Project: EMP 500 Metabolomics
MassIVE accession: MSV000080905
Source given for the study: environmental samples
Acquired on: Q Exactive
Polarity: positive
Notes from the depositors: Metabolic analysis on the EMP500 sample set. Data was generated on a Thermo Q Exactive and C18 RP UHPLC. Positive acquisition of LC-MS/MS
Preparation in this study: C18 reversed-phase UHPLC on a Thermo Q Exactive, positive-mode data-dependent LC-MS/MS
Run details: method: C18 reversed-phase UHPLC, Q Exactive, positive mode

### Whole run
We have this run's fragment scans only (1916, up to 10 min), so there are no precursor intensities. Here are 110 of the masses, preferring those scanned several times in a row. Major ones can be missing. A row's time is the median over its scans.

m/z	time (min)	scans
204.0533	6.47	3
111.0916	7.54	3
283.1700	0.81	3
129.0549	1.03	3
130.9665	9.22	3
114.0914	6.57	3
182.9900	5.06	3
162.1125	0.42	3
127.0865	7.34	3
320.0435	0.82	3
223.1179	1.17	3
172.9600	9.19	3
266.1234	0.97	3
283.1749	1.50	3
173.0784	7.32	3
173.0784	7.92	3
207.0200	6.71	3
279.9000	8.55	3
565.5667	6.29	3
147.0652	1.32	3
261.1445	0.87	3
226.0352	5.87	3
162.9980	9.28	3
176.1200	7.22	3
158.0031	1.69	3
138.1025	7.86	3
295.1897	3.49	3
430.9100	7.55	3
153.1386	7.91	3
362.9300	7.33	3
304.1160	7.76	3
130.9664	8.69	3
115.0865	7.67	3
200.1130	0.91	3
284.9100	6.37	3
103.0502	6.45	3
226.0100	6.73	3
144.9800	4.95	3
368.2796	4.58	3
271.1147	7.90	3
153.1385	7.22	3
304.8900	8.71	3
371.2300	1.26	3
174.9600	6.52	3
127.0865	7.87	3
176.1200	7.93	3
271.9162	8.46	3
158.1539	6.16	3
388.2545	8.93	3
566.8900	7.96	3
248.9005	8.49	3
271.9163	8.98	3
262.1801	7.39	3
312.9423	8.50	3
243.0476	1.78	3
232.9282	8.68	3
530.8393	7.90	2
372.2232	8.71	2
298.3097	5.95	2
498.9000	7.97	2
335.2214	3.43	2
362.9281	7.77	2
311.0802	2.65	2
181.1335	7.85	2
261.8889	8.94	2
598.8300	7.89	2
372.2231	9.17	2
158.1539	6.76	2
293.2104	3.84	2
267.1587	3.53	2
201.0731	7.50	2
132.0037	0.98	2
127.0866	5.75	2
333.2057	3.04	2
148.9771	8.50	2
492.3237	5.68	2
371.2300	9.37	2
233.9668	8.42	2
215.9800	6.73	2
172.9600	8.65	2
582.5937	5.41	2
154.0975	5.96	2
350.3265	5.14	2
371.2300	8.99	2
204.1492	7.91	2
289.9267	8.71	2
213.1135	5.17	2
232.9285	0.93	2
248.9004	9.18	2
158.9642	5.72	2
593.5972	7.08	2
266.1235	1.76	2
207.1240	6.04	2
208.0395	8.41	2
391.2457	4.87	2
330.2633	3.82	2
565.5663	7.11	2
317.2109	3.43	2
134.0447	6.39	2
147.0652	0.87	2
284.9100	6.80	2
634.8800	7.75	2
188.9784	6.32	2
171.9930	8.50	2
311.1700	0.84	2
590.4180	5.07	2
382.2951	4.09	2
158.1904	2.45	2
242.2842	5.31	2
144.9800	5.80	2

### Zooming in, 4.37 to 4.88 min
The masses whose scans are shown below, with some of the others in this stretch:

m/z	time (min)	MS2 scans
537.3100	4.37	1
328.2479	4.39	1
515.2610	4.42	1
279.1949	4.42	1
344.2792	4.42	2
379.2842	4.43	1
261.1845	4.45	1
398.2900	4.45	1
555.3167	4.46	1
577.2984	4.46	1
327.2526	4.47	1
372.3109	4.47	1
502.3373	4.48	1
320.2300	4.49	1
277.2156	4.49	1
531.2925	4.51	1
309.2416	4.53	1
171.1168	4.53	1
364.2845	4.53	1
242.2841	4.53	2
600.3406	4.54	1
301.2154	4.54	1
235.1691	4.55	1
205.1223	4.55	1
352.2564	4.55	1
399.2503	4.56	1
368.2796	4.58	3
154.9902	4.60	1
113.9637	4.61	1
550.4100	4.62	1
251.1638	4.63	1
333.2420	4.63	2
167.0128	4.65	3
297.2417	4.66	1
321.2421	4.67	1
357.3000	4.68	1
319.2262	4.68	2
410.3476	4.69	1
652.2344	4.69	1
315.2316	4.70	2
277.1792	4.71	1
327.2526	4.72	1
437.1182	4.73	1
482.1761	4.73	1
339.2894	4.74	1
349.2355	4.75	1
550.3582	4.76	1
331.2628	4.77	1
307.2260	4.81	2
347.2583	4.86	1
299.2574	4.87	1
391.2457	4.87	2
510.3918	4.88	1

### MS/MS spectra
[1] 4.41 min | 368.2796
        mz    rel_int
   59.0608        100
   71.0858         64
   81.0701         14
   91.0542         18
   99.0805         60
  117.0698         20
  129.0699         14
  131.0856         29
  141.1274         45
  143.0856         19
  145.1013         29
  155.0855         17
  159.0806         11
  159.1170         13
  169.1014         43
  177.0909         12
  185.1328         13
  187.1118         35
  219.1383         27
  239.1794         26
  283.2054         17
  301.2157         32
C21H38NO4+; most likely C21H34O4 as [M+NH4]+. No structure assigned. (p = 0.96).
Peaks:
301.2157 = C20H29O2+
283.2054 = C20H27O+
239.1794 = C18H23+
187.1118 = C13H15O+
185.1328 = C14H17+
177.0909 = C11H13O2+
169.1014 = C13H13+
159.1170 = C12H15+
159.0806 = C11H11O+
155.0855 = C12H11+
145.1013 = C11H13+
143.0856 = C11H11+
141.1274 = C9H17O+
131.0856 = C10H11+
129.0699 = C10H9+
117.0698 = C9H9+
99.0805 = C6H11O+
91.0542 = C7H7+
81.0701 = C6H9+
71.0858 = C5H11+

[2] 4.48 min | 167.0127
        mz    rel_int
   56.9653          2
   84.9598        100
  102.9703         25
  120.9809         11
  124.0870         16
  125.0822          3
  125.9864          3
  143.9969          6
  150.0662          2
Probably not a sample metabolite as such: calcium adduct ion, CaC5H7N2O2+. (p = 0.89)

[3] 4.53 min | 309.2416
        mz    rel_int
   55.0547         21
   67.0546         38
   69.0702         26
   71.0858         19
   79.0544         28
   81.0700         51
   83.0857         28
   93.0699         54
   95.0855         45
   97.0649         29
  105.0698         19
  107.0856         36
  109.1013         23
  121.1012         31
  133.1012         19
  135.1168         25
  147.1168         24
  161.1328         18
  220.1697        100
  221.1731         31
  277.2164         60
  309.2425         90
Composition C19H33O3+; not identified further. (p = 1.00). Likely class: Fatty Acyls.
Peaks:
309.2425 = C19H33O3+ (precursor)
277.2164 = C18H29O2+ loss of CH4O
161.1328 = C12H17+
147.1168 = C11H15+
135.1168 = C10H15+
133.1012 = C10H13+
121.1012 = C9H13+
109.1013 = C8H13+
107.0856 = C8H11+
105.0698 = C8H9+
97.0649 = C6H9O+
95.0855 = C7H11+
93.0699 = C7H9+
83.0857 = C6H11+
81.0700 = C6H9+
79.0544 = C6H7+
71.0858 = C5H11+
69.0702 = C5H9+
67.0546 = C5H7+
55.0547 = C4H7+

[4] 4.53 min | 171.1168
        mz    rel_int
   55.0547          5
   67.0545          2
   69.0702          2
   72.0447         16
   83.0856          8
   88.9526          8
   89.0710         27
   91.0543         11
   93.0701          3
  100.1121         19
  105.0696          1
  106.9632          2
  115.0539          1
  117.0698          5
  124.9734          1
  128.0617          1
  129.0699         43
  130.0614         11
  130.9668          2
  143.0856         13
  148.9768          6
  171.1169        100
Composition C13H15+; not identified further.

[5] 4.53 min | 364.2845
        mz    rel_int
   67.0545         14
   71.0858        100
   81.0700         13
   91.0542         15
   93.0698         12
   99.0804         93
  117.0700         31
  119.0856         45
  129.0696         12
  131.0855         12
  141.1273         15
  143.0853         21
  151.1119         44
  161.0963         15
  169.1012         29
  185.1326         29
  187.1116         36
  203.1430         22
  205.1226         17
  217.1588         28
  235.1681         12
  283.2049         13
A weak lead: FA 20:5;O ethyl ester, C22H34O3, [M+NH4]+. (p = 0.66).
Peaks:
283.2049 = C20H27O+
217.1588 = C15H21O+
205.1226 = C13H17O2+
203.1430 = C14H19O+
187.1116 = C13H15O+
185.1326 = C14H17+
169.1012 = C13H13+
161.0963 = C11H13O+
151.1119 = C10H15O+
143.0853 = C11H11+
141.1273 = C9H17O+
131.0855 = C10H11+
129.0696 = C10H9+
119.0856 = C9H11+
117.0700 = C9H9+
99.0804 = C6H11O+
93.0698 = C7H9+
91.0542 = C7H7+
81.0700 = C6H9+
71.0858 = C5H11+
67.0545 = C5H7+

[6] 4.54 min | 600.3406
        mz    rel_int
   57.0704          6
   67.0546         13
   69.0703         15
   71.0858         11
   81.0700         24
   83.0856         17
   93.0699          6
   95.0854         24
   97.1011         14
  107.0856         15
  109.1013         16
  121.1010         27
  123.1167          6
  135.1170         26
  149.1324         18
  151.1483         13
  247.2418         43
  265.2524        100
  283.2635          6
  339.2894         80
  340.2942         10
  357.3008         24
A weak lead: SQMG 18:1, C27H50O11S, [M+NH4]+. (p = 0.57).
Peaks:
357.3008 = C21H41O4+
339.2894 = C21H39O3+
283.2635 = C18H35O2+
265.2524 = C18H33O+
247.2418 = C18H31+
151.1483 = C11H19+
149.1324 = C11H17+
135.1170 = C10H15+
123.1167 = C9H15+
121.1010 = C9H13+
109.1013 = C8H13+
107.0856 = C8H11+
97.1011 = C7H13+
95.0854 = C7H11+
93.0699 = C7H9+
83.0856 = C6H11+
81.0700 = C6H9+
71.0858 = C5H11+
69.0703 = C5H9+
67.0546 = C5H7+
57.0704 = C4H9+

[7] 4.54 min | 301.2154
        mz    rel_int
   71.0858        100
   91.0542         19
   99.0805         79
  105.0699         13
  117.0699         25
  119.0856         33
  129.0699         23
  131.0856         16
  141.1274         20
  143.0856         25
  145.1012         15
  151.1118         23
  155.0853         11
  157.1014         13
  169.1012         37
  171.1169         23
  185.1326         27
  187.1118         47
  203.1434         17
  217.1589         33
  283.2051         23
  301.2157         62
Composition C20H29O2+; not identified further. (p = 0.99).
Peaks:
301.2157 = C20H29O2+ (precursor)
283.2051 = C20H27O+ loss of H2O
217.1589 = C15H21O+ loss of C5H8O
203.1434 = C14H19O+ loss of C6H10O
187.1118 = C13H15O+
185.1326 = C14H17+
171.1169 = C13H15+
169.1012 = C13H13+
157.1014 = C12H13+
155.0853 = C12H11+
151.1118 = C10H15O+
145.1012 = C11H13+
143.0856 = C11H11+
141.1274 = C9H17O+
131.0856 = C10H11+
129.0699 = C10H9+
119.0856 = C9H11+
117.0699 = C9H9+
105.0699 = C8H9+
99.0805 = C6H11O+
91.0542 = C7H7+
71.0858 = C5H11+

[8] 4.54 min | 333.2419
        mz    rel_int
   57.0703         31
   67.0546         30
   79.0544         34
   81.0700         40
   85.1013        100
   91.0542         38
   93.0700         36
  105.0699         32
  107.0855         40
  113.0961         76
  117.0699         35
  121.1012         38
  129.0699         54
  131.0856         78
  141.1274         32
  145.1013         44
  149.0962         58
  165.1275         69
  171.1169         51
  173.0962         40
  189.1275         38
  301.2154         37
Comes out with scan 1, and together they fit one molecule, C21H34O4, as [M+NH4]+ there and [M+H-H2O]+ here. So this ion is probably C21H33O3+.
Peaks:
301.2154 = C20H29O2+ loss of CH4O
189.1275 = C13H17O+
173.0962 = C12H13O+
171.1169 = C13H15+
165.1275 = C11H17O+
149.0962 = C10H13O+
145.1013 = C11H13+
141.1274 = C9H17O+
131.0856 = C10H11+
129.0699 = C10H9+
121.1012 = C9H13+
117.0699 = C9H9+
113.0961 = C7H13O+
107.0855 = C8H11+
105.0699 = C8H9+
93.0700 = C7H9+
91.0542 = C7H7+
85.1013 = C6H13+
81.0700 = C6H9+
79.0544 = C6H7+
67.0546 = C5H7+
57.0703 = C4H9+

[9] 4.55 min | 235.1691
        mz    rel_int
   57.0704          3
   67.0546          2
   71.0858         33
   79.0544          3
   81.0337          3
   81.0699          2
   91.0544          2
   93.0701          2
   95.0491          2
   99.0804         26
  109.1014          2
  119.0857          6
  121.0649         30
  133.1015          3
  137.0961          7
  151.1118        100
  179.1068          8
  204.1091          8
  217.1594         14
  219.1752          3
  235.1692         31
Composition C15H23O2+; not identified further. (p = 1.00).
Peaks:
235.1692 = C15H23O2+ (precursor)
217.1594 = C15H21O+ loss of H2O
179.1068 = C11H15O2+ loss of C4H8
151.1118 = C10H15O+ loss of C5H8O
137.0961 = C9H13O+ loss of C6H10O
121.0649 = C8H9O+
119.0857 = C9H11+
99.0804 = C6H11O+
71.0858 = C5H11+

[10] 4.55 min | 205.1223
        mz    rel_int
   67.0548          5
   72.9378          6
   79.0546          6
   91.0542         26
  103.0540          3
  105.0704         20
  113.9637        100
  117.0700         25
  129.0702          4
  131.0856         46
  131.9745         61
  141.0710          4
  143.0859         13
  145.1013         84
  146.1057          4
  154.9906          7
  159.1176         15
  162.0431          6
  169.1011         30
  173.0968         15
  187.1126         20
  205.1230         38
Composition C13H17O2+; not identified further. (p = 0.99).
Peaks:
205.1230 = C13H17O2+ (precursor)
187.1126 = C13H15O+ loss of H2O
173.0968 = C12H13O+ loss of CH4O
169.1011 = C13H13+ loss of 2 H2O
159.1176 = C12H15+ loss of CH2O2
145.1013 = C11H13+ loss of C2H4O2
143.0859 = C11H11+ loss of C2H6O2
141.0710 = C11H9+
131.0856 = C10H11+ loss of C3H6O2
129.0702 = C10H9+ loss of C3H8O2
117.0700 = C9H9+ loss of C4H8O2
105.0704 = C8H9+
91.0542 = C7H7+
79.0546 = C6H7+
67.0548 = C5H7+

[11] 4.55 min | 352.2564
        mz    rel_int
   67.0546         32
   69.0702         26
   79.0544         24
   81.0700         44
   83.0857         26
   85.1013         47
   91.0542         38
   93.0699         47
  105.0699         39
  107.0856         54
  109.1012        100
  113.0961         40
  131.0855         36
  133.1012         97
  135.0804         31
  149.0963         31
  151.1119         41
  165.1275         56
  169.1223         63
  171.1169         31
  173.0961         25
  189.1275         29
C21H35O4+; most likely C21H34O4 as [M+H]+. No structure assigned. The selected precursor is its M+1 isotope peak. (p = 0.80)

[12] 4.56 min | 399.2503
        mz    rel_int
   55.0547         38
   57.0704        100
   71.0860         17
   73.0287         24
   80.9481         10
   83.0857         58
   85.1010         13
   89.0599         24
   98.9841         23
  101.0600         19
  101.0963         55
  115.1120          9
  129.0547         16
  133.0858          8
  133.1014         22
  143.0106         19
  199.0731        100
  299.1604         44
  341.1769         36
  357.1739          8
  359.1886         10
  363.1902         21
C18H39O7P, seen as [M+H]+; assigned to Tri(butoxyethyl)phosphate, CCCCOCCOP(=O)(OCCOCCCC)OCCOCCCC. (p = 0.92). Likely class: Organic phosphoric acids and derivatives.
Peaks:
199.0731 = C6H16O5P+
143.0106 = C2H8O5P+
133.1014 = C10H13+
133.0858 = C6H13O3+
129.0547 = C6H9O3+
115.1120 = C7H15O+
101.0963 = C6H13O+
101.0600 = C5H9O2+
98.9841 = H4O4P+
89.0599 = C4H9O2+
85.1010 = C6H13+
83.0857 = C6H11+
73.0287 = C3H5O2+
71.0860 = C5H11+
57.0704 = C4H9+
55.0547 = C4H7+
Possible structures for C18H39O7P [M+H]+ (probability):
Tri(butoxyethyl)phosphate, CCCCOCCOP(=O)(OCCOCCCC)OCCOCCCC (0.92)
something else (0.08)

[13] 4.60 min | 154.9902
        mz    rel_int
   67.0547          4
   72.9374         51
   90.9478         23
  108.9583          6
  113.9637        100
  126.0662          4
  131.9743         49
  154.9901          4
Likely inorganic or metal-containing ion. (p = 0.80)

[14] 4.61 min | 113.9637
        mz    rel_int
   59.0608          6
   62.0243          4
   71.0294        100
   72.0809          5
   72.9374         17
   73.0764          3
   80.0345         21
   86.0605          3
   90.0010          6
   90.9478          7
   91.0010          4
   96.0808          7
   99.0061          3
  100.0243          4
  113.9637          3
Unknown.

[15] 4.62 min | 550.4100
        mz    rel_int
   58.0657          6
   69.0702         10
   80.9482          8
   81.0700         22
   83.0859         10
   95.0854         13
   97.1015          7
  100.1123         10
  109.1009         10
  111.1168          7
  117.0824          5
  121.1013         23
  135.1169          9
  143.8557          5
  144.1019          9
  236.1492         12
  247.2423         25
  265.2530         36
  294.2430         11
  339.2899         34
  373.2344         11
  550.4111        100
[M+H]+ of LDGTS 22:4, C32H55NO6 (rule-based lipid annotation).
Peaks:
550.4111 = C32H56NO6+ (precursor)
339.2899 = C21H39O3+
294.2430 = C18H32NO2+
265.2530 = C18H33O+
247.2423 = C18H31+
236.1492 = C10H22NO5+
144.1019 = C7H14NO2+
135.1169 = C10H15+
121.1013 = C9H13+
111.1168 = C8H15+
109.1009 = C8H13+
100.1123 = C6H14N+
97.1015 = C7H13+
95.0854 = C7H11+
83.0859 = C6H11+
81.0700 = C6H9+
69.0702 = C5H9+
58.0657 = C3H8N+

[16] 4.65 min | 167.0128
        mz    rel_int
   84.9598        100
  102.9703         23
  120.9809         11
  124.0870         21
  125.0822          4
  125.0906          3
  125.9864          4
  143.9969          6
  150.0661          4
Probably not a sample metabolite as such: calcium adduct ion, CaC5H7N2O2+. (p = 0.89)

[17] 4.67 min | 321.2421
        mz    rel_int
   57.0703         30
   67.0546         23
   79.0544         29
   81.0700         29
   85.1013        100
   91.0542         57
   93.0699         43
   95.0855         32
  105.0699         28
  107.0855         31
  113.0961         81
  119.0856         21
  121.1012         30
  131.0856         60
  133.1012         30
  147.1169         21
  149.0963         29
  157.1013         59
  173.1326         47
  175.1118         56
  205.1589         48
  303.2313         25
Composition C20H33O3+; not identified further. A better scan would help confirm this. (p = 0.98).
Peaks:
303.2313 = C20H31O2+ loss of H2O
205.1589 = C14H21O+
175.1118 = C12H15O+
173.1326 = C13H17+
157.1013 = C12H13+
149.0963 = C10H13O+
147.1169 = C11H15+
133.1012 = C10H13+
131.0856 = C10H11+
121.1012 = C9H13+
119.0856 = C9H11+
113.0961 = C7H13O+
107.0855 = C8H11+
105.0699 = C8H9+
95.0855 = C7H11+
93.0699 = C7H9+
91.0542 = C7H7+
85.1013 = C6H13+
81.0700 = C6H9+
79.0544 = C6H7+
67.0546 = C5H7+
57.0703 = C4H9+

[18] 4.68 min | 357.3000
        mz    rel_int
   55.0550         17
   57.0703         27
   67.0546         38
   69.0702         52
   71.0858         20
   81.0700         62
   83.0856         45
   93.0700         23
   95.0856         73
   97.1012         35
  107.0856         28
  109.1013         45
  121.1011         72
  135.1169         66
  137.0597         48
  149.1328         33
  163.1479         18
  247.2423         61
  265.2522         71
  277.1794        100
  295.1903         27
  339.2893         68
Composition C21H41O4+; not identified further. (p = 1.00). Likely class: Glycerolipids.
Peaks:
339.2893 = C21H39O3+ loss of H2O
265.2522 = C18H33O+ loss of C3H8O3
247.2423 = C18H31+
163.1479 = C12H19+
149.1328 = C11H17+
137.0597 = C8H9O2+
135.1169 = C10H15+
121.1011 = C9H13+
109.1013 = C8H13+
107.0856 = C8H11+
97.1012 = C7H13+
95.0856 = C7H11+
93.0700 = C7H9+
83.0856 = C6H11+
81.0700 = C6H9+
71.0858 = C5H11+
69.0702 = C5H9+
67.0546 = C5H7+
57.0703 = C4H9+
55.0550 = C4H7+

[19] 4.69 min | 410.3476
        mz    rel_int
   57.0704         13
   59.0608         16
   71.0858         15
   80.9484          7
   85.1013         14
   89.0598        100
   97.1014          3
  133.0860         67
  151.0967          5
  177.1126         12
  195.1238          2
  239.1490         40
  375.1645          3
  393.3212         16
Tentatively 2-[2-[2-[2-(2-undecoxyethoxy)ethoxy]ethoxy]ethoxy]ethanol, CCCCCCCCCCCOCCOCCOCCOCCOCCO or a related isomer (C21H44O6, [M+NH4]+). (p = 0.64). Likely class: Organooxygen compounds.
Peaks:
393.3212 = C21H45O6+ loss of NH3
239.1490 = C10H23O6+
151.0967 = C6H15O4+
85.1013 = C6H13+
71.0858 = C5H11+
57.0704 = C4H9+

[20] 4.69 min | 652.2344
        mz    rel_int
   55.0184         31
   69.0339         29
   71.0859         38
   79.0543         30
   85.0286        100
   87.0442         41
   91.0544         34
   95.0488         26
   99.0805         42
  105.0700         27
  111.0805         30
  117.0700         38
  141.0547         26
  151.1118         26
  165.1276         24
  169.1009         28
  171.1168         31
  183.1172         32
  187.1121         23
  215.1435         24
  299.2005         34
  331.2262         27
Small ions: 171.1168 C13H15+, 169.1009 C13H13+, 165.1276 C11H17O+, 151.1118 C10H15O+, 141.0547 C7H9O3+, 117.0700 C9H9+, 111.0805 C7H11O+, 105.0700 C8H9+, 99.0805 C6H11O+, 91.0544 C7H7+, 87.0442 C4H7O2+, 85.0286 C4H5O2+, 79.0543 C6H7+, 71.0859 C5H11+, 69.0339 C4H5O+, 55.0184 C3H3O+. Often a marker: 91.0544 (benzyl or tropylium); isomers are possible. Candidate ion formulas, none certain: C41H34NO7+ 0.20; C29H38N3O14+ 0.11.

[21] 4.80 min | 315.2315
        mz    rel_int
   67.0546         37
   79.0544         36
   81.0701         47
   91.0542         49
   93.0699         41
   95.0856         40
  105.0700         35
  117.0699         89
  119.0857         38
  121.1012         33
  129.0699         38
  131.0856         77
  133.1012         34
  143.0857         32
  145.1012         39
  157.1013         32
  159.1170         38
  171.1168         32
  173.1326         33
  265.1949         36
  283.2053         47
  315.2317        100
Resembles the [M+H-H2O]+ spectrum of FA 20:5;O (m/z 301.2162); the precursor differs by +CH2. Ion formula C21H31O2+. Probably one more CH2 (methylated form or homolog); the site is not known.
Peaks:
315.2317 = C21H31O2+ (precursor)
283.2053 = C20H27O+ loss of CH4O
265.1949 = C20H25+
173.1326 = C13H17+
171.1168 = C13H15+
159.1170 = C12H15+
157.1013 = C12H13+
145.1012 = C11H13+
143.0857 = C11H11+
133.1012 = C10H13+
131.0856 = C10H11+
129.0699 = C10H9+
121.1012 = C9H13+
119.0857 = C9H11+
117.0699 = C9H9+
105.0700 = C8H9+
95.0856 = C7H11+
93.0699 = C7H9+
91.0542 = C7H7+
81.0701 = C6H9+
79.0544 = C6H7+
67.0546 = C5H7+

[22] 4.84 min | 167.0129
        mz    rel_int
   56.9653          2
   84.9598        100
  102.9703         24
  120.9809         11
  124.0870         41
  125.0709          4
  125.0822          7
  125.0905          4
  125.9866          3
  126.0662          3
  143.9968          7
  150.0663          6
Probably not a sample metabolite as such: calcium adduct ion, CaC5H7N2O2+. (p = 0.89)

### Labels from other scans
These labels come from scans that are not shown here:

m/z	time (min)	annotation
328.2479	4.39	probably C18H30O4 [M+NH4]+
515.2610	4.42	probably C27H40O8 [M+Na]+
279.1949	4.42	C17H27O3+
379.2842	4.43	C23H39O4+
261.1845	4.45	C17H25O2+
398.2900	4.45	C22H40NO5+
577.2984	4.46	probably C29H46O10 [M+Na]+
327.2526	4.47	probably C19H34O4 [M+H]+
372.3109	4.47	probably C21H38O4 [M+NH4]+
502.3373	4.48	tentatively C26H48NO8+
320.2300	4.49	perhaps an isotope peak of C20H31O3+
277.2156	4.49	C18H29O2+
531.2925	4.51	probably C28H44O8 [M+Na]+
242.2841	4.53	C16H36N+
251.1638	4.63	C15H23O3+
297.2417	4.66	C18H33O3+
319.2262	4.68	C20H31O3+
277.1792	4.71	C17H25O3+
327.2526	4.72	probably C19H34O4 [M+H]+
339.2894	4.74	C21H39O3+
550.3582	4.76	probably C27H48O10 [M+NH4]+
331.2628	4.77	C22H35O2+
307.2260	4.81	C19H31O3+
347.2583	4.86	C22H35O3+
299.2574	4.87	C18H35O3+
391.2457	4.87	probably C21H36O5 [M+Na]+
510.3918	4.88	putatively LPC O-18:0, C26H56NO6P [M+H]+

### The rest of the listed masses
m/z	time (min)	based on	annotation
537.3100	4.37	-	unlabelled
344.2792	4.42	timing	probably [M+NH4]+ of the molecule that gives 327.2526 (C19H34O4)
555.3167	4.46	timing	probably [M+H]+ of the molecule that gives 577.2984 (C29H46O10)
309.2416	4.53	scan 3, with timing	probably [M+H-H2O]+ of the molecule that gives 327.2526 (C19H34O4)
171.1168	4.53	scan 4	probably C13H15+
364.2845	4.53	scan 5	tentatively FA 20:5;O ethyl ester, C22H34O3 [M+NH4]+
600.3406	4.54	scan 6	tentatively SQMG 18:1, C27H50O11S [M+NH4]+
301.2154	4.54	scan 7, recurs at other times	C20H29O2+ (perhaps background, or a peak's tail)
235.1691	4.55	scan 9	C15H23O2+
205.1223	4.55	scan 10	C13H17O2+
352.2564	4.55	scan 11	perhaps an isotope peak of C21H35O4+
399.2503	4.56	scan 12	Tri(butoxyethyl)phosphate, C18H39O7P [M+H]+, usually a lab contaminant
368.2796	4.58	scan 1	probably C21H34O4 [M+NH4]+
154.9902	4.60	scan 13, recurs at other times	probably an inorganic or metal-containing ion (perhaps background, or a peak's tail)
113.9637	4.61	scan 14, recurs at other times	unlabelled (perhaps background, or a peak's tail)
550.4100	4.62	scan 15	LDGTS 22:4, C32H55NO6 [M+H]+
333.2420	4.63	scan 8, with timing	probably [M+H-H2O]+ of the molecule that gives 368.2796 (C21H34O4)
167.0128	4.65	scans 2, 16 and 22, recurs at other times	probably a calcium adduct ion (perhaps background, or a peak's tail)
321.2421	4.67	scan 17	probably C20H33O3+
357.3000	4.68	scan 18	C21H41O4+
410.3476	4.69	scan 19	tentatively 2-[2-[2-[2-(2-undecoxyethoxy)ethoxy]ethoxy]ethoxy]ethanol or an isomer, C21H44O6 [M+NH4]+, usually a lab contaminant
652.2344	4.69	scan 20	unlabelled
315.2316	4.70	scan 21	C21H31O2+
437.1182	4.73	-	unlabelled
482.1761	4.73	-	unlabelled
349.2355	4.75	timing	probably [M+Na]+ of the molecule that gives 327.2526 (C19H34O4)

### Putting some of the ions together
- At 4.46 min, 2 masses probably come from one molecule, C29H46O10: 577.2984 [M+Na]+ and 555.3167 [M+H]+.
- At 4.47 min, 3 masses probably come from one molecule, C19H34O4: 327.2526 [M+H]+, 344.2792 [M+NH4]+ and 309.2416 [M+H-H2O]+.
- At 4.58 min, 2 masses probably come from one molecule, C21H34O4: 368.2796 [M+NH4]+ and 333.2420 [M+H-H2O]+.
- At 4.72 min, 2 masses probably come from one molecule, C19H34O4: 327.2526 [M+H]+ and 349.2355 [M+Na]+.